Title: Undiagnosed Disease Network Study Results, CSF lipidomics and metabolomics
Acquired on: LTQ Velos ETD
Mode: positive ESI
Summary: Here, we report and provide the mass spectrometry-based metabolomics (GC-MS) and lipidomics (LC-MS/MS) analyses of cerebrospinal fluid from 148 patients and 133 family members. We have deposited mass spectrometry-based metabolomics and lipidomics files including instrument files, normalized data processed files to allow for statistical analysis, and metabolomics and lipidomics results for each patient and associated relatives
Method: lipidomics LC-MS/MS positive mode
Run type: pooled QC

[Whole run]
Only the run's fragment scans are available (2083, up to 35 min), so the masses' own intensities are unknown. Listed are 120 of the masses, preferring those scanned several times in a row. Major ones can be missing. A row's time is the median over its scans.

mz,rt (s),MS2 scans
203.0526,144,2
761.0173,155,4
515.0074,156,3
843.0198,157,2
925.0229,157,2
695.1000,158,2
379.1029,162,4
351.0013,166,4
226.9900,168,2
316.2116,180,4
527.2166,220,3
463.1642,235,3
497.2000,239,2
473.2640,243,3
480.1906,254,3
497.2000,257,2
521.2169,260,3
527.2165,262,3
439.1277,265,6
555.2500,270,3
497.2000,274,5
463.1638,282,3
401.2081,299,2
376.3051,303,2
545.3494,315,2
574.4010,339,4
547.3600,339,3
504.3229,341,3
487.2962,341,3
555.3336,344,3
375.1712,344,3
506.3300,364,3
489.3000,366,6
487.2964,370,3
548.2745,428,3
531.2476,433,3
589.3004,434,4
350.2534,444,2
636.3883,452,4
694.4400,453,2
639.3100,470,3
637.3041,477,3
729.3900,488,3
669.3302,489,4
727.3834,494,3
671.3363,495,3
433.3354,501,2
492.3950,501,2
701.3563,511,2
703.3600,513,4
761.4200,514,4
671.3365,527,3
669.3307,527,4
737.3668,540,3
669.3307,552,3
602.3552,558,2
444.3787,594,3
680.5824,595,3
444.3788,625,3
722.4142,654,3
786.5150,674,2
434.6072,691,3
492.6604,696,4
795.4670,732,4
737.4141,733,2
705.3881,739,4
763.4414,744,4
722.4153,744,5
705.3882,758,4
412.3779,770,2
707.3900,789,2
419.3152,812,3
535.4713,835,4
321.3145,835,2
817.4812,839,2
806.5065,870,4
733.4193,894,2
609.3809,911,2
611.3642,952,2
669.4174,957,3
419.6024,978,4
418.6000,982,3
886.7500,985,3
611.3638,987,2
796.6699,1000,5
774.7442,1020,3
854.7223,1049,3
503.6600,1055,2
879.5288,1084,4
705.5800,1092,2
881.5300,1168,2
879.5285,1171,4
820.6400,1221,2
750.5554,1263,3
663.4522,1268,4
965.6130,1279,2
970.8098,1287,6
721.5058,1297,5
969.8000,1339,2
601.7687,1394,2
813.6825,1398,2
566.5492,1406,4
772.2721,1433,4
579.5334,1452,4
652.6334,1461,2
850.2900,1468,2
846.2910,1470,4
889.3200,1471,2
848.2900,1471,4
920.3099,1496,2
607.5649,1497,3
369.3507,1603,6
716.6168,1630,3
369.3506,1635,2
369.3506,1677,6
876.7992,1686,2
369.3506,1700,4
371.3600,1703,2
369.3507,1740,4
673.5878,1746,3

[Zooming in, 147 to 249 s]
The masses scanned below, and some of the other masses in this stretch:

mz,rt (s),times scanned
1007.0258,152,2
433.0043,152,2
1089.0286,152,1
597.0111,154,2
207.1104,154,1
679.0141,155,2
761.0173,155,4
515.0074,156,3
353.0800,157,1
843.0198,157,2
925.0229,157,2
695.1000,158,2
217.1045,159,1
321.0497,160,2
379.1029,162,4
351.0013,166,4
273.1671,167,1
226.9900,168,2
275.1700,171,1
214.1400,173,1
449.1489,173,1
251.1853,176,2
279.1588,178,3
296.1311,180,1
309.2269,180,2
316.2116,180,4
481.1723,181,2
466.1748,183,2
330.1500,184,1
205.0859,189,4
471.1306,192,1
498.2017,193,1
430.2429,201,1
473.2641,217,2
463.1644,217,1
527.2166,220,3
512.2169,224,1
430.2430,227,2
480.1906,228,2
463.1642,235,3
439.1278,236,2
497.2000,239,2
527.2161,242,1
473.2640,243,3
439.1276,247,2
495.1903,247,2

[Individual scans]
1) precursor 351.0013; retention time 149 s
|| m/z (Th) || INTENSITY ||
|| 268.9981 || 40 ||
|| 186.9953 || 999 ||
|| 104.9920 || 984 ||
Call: Reads as salt cluster ion (C8H12O8Na5+).

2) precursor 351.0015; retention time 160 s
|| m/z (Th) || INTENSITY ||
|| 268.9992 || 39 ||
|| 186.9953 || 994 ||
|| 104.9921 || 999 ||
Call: Reads as salt cluster ion (C8H12O8Na5+).

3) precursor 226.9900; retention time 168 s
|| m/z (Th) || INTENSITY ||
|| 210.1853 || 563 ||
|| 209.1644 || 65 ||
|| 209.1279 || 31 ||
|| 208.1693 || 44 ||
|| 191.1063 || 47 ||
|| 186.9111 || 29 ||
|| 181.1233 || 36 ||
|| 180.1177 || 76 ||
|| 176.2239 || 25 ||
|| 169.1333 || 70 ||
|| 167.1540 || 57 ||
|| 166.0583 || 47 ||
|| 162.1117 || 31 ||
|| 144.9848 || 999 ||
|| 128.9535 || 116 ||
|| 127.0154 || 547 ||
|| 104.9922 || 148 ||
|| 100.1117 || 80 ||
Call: Reads as salt cluster ion (C4H7O5Na4+).

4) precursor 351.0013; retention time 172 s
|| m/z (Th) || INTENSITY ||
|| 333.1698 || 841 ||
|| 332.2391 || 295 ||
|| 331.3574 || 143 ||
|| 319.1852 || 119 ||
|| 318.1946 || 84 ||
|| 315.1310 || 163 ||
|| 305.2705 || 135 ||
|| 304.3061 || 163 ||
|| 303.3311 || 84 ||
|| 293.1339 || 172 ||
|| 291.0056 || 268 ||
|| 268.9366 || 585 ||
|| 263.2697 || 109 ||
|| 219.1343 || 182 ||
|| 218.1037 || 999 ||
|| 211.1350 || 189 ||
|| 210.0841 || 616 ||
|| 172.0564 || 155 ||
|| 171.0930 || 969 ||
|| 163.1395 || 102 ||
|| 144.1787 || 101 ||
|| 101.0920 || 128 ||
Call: Reads as salt cluster ion (C8H12O8Na5+). A better scan would help confirm this.

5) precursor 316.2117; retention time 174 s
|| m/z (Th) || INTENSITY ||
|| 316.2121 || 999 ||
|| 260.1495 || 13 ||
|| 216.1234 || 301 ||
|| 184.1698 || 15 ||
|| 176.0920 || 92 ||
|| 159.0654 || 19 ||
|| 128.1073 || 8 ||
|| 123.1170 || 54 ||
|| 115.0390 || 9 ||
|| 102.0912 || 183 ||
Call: [M+H]+ of C16H29NO5; best candidate, uncertain: COC(=O)CCC(=O)OCCN1C(C)(C)CC(O)CC1(C)C.
Chance of each structure for C16H29NO5 [M+H]+: COC(=O)CCC(=O)OCCN1C(C)(C)CC(O)CC1(C)C: 0.63 | C=C(CC(=O)OC)OOCCN1C(C)(C)CC(O)CC1(C)C: 0.06 | COC(=O)CCC(=O)OCCN1C(C)(C)CCC(O)C1(C)C: 0.03 | none of these: 0.28
Annotated peaks: 316.2121 = C16H30NO5+ precursor | 260.1495 = C12H22NO5+ loss of C4H8 | 216.1234 = C10H18NO4+ loss of C6H12O | 184.1698 = C11H22NO+ loss of C5H8O4 | 176.0920 = C7H14NO4+ loss of C9H16O | 159.0654 = C7H11O4+ loss of C9H19NO | 123.1170 = C9H15+ loss of C7H15NO5 | 102.0912 = C5H12NO+

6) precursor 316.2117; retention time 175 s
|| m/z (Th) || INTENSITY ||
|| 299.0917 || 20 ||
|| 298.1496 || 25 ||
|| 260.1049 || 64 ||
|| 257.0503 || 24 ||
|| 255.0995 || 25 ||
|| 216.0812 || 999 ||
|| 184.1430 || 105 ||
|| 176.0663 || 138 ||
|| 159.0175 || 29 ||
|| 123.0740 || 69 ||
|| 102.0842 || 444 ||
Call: Ion formula C16H30NO5+; adduct and structure open. A better scan would help confirm this. Much of the strong signal is not assigned to this ion.

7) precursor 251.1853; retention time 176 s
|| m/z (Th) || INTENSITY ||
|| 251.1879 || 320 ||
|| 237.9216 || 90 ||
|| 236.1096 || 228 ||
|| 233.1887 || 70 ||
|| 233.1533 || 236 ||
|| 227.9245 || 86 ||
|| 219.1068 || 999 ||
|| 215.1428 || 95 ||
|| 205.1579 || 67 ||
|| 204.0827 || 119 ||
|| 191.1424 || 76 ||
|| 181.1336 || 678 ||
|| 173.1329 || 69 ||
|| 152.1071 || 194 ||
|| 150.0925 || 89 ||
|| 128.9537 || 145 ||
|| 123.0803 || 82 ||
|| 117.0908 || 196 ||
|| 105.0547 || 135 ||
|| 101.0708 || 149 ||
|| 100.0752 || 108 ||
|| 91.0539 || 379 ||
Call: Tentative composition C12H27O5+. This spectrum alone may not be enough to confirm it.

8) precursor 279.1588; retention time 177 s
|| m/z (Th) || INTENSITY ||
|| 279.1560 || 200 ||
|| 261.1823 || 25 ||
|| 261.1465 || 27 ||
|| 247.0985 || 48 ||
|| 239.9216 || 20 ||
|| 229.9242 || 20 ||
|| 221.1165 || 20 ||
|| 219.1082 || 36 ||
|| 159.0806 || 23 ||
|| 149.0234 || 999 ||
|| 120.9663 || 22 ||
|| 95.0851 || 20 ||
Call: C16H23O4+; most likely C16H22O4 as [M+H]+. No structure assigned. Class: Benzene and substituted derivatives.
Annotated peaks: 149.0234 = C8H5O3+ loss of C8H18O

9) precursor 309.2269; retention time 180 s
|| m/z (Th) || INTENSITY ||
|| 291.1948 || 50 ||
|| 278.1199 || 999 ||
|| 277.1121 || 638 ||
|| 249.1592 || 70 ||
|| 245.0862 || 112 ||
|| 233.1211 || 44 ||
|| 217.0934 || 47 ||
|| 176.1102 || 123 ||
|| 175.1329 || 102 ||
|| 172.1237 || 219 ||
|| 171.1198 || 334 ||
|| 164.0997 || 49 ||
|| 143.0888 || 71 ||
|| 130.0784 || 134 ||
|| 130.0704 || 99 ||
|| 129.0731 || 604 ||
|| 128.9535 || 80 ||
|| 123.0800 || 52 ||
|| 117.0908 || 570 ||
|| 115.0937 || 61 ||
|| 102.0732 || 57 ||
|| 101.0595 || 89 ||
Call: Ion formula C15H33O6+; adduct and structure open. A better scan would help confirm this. Much of the strong signal is not assigned to this ion.

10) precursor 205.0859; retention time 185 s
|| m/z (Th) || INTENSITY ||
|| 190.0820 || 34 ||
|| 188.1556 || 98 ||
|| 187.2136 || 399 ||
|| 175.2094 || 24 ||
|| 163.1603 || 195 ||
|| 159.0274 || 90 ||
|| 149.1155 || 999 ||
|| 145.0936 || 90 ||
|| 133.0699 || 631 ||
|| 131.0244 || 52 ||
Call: Ion formula C12H13O3+; adduct and structure open. A better scan would help confirm this. Much of the strong signal is not assigned to this ion.

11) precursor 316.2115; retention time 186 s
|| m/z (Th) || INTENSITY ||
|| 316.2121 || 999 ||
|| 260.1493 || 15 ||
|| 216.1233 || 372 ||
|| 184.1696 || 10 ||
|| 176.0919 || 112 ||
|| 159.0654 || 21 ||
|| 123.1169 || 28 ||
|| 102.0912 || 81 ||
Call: [M+H]+ of C16H29NO5; best candidate, uncertain: COC(=O)CCC(=O)OCCN1C(C)(C)CC(O)CC1(C)C.
Chance of each structure for C16H29NO5 [M+H]+: COC(=O)CCC(=O)OCCN1C(C)(C)CC(O)CC1(C)C: 0.65 | C=C(CC(=O)OC)OOCCN1C(C)(C)CC(O)CC1(C)C: 0.06 | COC(=O)CCC(=O)OCCN1C(C)(C)CCC(O)C1(C)C: 0.03 | none of these: 0.26
Annotated peaks: 316.2121 = C16H30NO5+ precursor | 260.1493 = C12H22NO5+ loss of C4H8 | 216.1233 = C10H18NO4+ loss of C6H12O | 176.0919 = C7H14NO4+ loss of C9H16O | 159.0654 = C7H11O4+ loss of C9H19NO | 123.1169 = C9H15+ loss of C7H15NO5 | 102.0912 = C5H12NO+

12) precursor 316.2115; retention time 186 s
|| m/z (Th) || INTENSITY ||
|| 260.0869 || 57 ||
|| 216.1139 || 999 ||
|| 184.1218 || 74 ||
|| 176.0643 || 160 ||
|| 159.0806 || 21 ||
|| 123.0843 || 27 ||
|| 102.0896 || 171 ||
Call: Ion formula C16H30NO5+; adduct and structure open. A better scan would help confirm this.

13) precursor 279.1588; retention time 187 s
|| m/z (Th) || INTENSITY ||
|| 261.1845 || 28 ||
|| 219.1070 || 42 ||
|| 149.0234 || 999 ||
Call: C16H23O4+; most likely C16H22O4 as [M+H]+. No structure assigned. Class: Benzene and substituted derivatives.
Annotated peaks: 149.0234 = C8H5O3+ loss of C8H18O

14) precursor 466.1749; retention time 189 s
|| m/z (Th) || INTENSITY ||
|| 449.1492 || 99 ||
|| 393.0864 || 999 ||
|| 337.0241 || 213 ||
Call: Candidate ion formulas, none certain: C28H24N3O4+ 0.38; C26H25N3NaO4+ 0.09.

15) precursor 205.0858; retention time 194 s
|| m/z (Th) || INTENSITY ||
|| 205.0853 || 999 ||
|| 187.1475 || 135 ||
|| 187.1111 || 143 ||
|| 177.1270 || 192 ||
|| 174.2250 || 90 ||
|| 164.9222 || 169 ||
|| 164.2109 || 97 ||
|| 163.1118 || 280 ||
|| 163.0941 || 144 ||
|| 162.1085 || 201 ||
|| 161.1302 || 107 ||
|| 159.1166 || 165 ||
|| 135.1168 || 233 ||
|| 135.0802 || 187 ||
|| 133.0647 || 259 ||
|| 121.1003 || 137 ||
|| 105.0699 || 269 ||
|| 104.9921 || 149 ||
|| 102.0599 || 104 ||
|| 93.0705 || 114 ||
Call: Ion formula C12H13O3+; adduct and structure open. A better scan would help confirm this.

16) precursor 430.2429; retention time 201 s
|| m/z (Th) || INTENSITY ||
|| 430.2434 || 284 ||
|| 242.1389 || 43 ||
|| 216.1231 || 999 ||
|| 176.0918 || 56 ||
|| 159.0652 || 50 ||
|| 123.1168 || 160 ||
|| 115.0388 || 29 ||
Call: Likely COC(=O)CCC(=O)OCCN1C(C)(C)CC(OC(=O)CCC(=O)OC)CC1(C)C (C21H35NO8, [M+H]+). Class: Carboxylic acids and derivatives.
Chance of each structure for C21H35NO8 [M+H]+: COC(=O)CCC(=O)OCCN1C(C)(C)CC(OC(=O)CCC(=O)OC)CC1(C)C: 0.77 | none of these: 0.23
Annotated peaks: 430.2434 = C21H36NO8+ precursor | 242.1389 = C12H20NO4+ loss of C9H16O4 | 216.1231 = C10H18NO4+ | 176.0918 = C7H14NO4+ | 159.0652 = C7H11O4+ (*CCOC(=O)CCC(=O)OC) | 123.1168 = C9H15+

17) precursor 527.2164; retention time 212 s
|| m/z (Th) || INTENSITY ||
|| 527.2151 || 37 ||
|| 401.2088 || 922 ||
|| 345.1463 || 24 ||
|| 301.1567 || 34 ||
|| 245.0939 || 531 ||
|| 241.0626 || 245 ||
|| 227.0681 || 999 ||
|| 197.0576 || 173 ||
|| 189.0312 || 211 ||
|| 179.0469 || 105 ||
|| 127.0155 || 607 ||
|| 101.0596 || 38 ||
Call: C22H41O10P2+; most likely C22H40O10P2 as [M+H]+. No structure assigned.
Chance of each structure for C22H40O10P2 [M+H]+: COP(=O)(OC)OCC(CO)(CO)COP(=O)(OC)Oc1ccc(C(C)(C)C)cc1C(C)(C)C (in silico): 0.14 | none of these: 0.86
Annotated peaks: 527.2151 = C22H41O10P2+ precursor | 401.2088 = C20H34O6P+ loss of C2H7O4P | 245.0939 = C11H18O4P+ | 241.0626 = C11H14O4P+ | 227.0681 = C7H16O6P+ | 197.0576 = C6H14O5P+ | 189.0312 = C7H10O4P+ | 179.0469 = C6H12O4P+ | 127.0155 = C2H8O4P+

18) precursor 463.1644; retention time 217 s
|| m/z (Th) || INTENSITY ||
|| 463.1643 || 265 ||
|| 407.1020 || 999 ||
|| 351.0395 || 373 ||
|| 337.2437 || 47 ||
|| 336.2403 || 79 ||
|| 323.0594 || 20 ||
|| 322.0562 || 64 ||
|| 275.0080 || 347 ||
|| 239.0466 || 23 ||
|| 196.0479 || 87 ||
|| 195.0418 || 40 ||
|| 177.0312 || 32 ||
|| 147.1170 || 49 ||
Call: Candidate ion formulas, none certain: C21H27N4O6S+ 0.16. Mass differences fit C4H8 to 407.1020.

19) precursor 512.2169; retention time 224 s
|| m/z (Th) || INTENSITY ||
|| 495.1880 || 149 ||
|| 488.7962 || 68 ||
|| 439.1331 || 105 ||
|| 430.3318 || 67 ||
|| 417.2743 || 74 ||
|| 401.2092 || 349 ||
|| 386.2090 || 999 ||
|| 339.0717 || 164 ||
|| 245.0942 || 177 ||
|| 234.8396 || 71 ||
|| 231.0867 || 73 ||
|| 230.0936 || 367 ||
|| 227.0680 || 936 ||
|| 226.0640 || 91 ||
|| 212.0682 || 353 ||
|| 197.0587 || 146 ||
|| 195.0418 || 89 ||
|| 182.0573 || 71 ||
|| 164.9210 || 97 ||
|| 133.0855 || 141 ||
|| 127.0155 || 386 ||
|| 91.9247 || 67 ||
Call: Candidate ion formulas, none certain: C21H40NO9P2+ 0.32; C30H30N3O5+ 0.28. Mass differences fit NH3 to 495.1880.

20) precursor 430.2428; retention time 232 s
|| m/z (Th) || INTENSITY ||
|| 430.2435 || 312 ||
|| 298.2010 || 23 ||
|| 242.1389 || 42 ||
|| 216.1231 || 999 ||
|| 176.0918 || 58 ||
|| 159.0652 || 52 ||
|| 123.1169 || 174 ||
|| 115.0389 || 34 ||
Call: Likely COC(=O)CCC(=O)OCCN1C(C)(C)CC(OC(=O)CCC(=O)OC)CC1(C)C (C21H35NO8, [M+H]+). Class: Carboxylic acids and derivatives.
Chance of each structure for C21H35NO8 [M+H]+: COC(=O)CCC(=O)OCCN1C(C)(C)CC(OC(=O)CCC(=O)OC)CC1(C)C: 0.77 | none of these: 0.23
Annotated peaks: 430.2435 = C21H36NO8+ precursor | 242.1389 = C12H20NO4+ loss of C9H16O4 | 216.1231 = C10H18NO4+ | 176.0918 = C7H14NO4+ | 159.0652 = C7H11O4+ (*CCOC(=O)CCC(=O)OC) | 123.1169 = C9H15+

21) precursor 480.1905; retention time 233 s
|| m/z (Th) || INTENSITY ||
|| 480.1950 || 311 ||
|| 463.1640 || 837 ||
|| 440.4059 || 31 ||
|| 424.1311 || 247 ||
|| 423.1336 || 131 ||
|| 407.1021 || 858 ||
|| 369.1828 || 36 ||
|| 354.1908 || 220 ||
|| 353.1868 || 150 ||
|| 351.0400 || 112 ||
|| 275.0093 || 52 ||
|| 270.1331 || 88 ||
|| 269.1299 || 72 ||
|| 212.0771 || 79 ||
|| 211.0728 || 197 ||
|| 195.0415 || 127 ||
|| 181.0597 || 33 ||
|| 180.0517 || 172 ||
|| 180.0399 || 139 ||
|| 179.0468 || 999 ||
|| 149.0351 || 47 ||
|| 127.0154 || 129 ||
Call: Candidate ion formulas, none certain: C27H27N3NaO4+ 0.16. Mass differences fit NH3 to 463.1640, C4H8 to 424.1311.

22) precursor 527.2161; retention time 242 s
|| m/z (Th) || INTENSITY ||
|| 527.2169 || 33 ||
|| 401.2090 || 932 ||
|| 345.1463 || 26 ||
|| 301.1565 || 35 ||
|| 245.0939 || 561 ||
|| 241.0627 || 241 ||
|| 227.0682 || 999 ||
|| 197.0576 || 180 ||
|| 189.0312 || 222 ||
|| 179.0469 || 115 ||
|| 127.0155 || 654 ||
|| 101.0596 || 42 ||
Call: C22H41O10P2+; most likely C22H40O10P2 as [M+H]+. No structure assigned.
Chance of each structure for C22H40O10P2 [M+H]+: COP(=O)(OC)OCC(CO)(CO)COP(=O)(OC)Oc1ccc(C(C)(C)C)cc1C(C)(C)C (in silico): 0.14 | none of these: 0.86
Annotated peaks: 527.2169 = C22H41O10P2+ precursor | 401.2090 = C20H34O6P+ loss of C2H7O4P | 227.0682 = C7H16O6P+ | 197.0576 = C6H14O5P+ | 189.0312 = C7H10O4P+ | 179.0469 = C6H12O4P+ | 127.0155 = C2H8O4P+ | 101.0596 = C5H9O2+

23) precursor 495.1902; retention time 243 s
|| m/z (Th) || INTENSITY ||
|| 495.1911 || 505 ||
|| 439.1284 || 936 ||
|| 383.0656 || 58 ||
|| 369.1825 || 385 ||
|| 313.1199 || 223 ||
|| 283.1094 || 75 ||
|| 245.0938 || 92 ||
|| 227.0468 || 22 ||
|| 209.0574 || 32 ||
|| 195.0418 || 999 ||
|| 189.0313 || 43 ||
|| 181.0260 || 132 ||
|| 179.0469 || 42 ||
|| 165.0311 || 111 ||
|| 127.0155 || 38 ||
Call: Candidate ion formulas, none certain: C21H37O9P2+ 0.13. Mass differences fit C4H8 to 439.1284.

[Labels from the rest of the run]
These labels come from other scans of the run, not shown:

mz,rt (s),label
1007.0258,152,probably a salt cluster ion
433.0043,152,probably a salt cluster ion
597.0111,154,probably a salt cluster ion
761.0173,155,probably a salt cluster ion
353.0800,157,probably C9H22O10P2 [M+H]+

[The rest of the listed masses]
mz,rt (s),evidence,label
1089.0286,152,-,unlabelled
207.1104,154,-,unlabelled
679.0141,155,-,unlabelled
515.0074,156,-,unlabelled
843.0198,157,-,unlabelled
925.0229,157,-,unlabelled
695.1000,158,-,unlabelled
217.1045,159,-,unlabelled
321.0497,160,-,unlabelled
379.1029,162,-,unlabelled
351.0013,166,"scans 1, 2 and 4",probably a salt cluster ion
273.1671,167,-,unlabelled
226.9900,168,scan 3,probably a salt cluster ion
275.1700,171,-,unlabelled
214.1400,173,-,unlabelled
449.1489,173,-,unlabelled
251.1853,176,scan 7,tentatively C12H27O5+
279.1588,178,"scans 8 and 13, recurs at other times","probably C16H22O4 [M+H]+ (perhaps background, or a peak's tail)"
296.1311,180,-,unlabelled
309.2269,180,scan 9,probably C15H33O6+ (the spectrum may be mixed)
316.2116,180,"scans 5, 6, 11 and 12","tentatively COC(=O)CCC(=O)OCCN1C(C)(C)CC(O)CC1(C)C, C16H29NO5 [M+H]+, usually a lab contaminant"
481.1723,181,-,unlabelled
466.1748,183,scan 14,unlabelled
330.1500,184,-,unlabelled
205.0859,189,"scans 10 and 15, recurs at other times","probably C12H13O3+ (the spectrum may be mixed) (perhaps background, or a peak's tail)"
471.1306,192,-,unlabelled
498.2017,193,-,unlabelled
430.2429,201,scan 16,"likely COC(=O)CCC(=O)OCCN1C(C)(C)CC(OC(=O)CCC(=O)OC)CC1(C)C, C21H35NO8 [M+H]+, usually a lab contaminant"
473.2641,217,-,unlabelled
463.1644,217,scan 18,unlabelled
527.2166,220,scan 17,probably C22H40O10P2 [M+H]+
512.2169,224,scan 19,unlabelled
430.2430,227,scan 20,"likely COC(=O)CCC(=O)OCCN1C(C)(C)CC(OC(=O)CCC(=O)OC)CC1(C)C, C21H35NO8 [M+H]+, usually a lab contaminant"
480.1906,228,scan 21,unlabelled
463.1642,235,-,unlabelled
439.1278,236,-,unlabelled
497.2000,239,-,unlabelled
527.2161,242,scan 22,probably C22H40O10P2 [M+H]+
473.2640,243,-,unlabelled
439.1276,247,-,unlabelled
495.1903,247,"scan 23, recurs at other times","unlabelled (perhaps background, or a peak's tail)"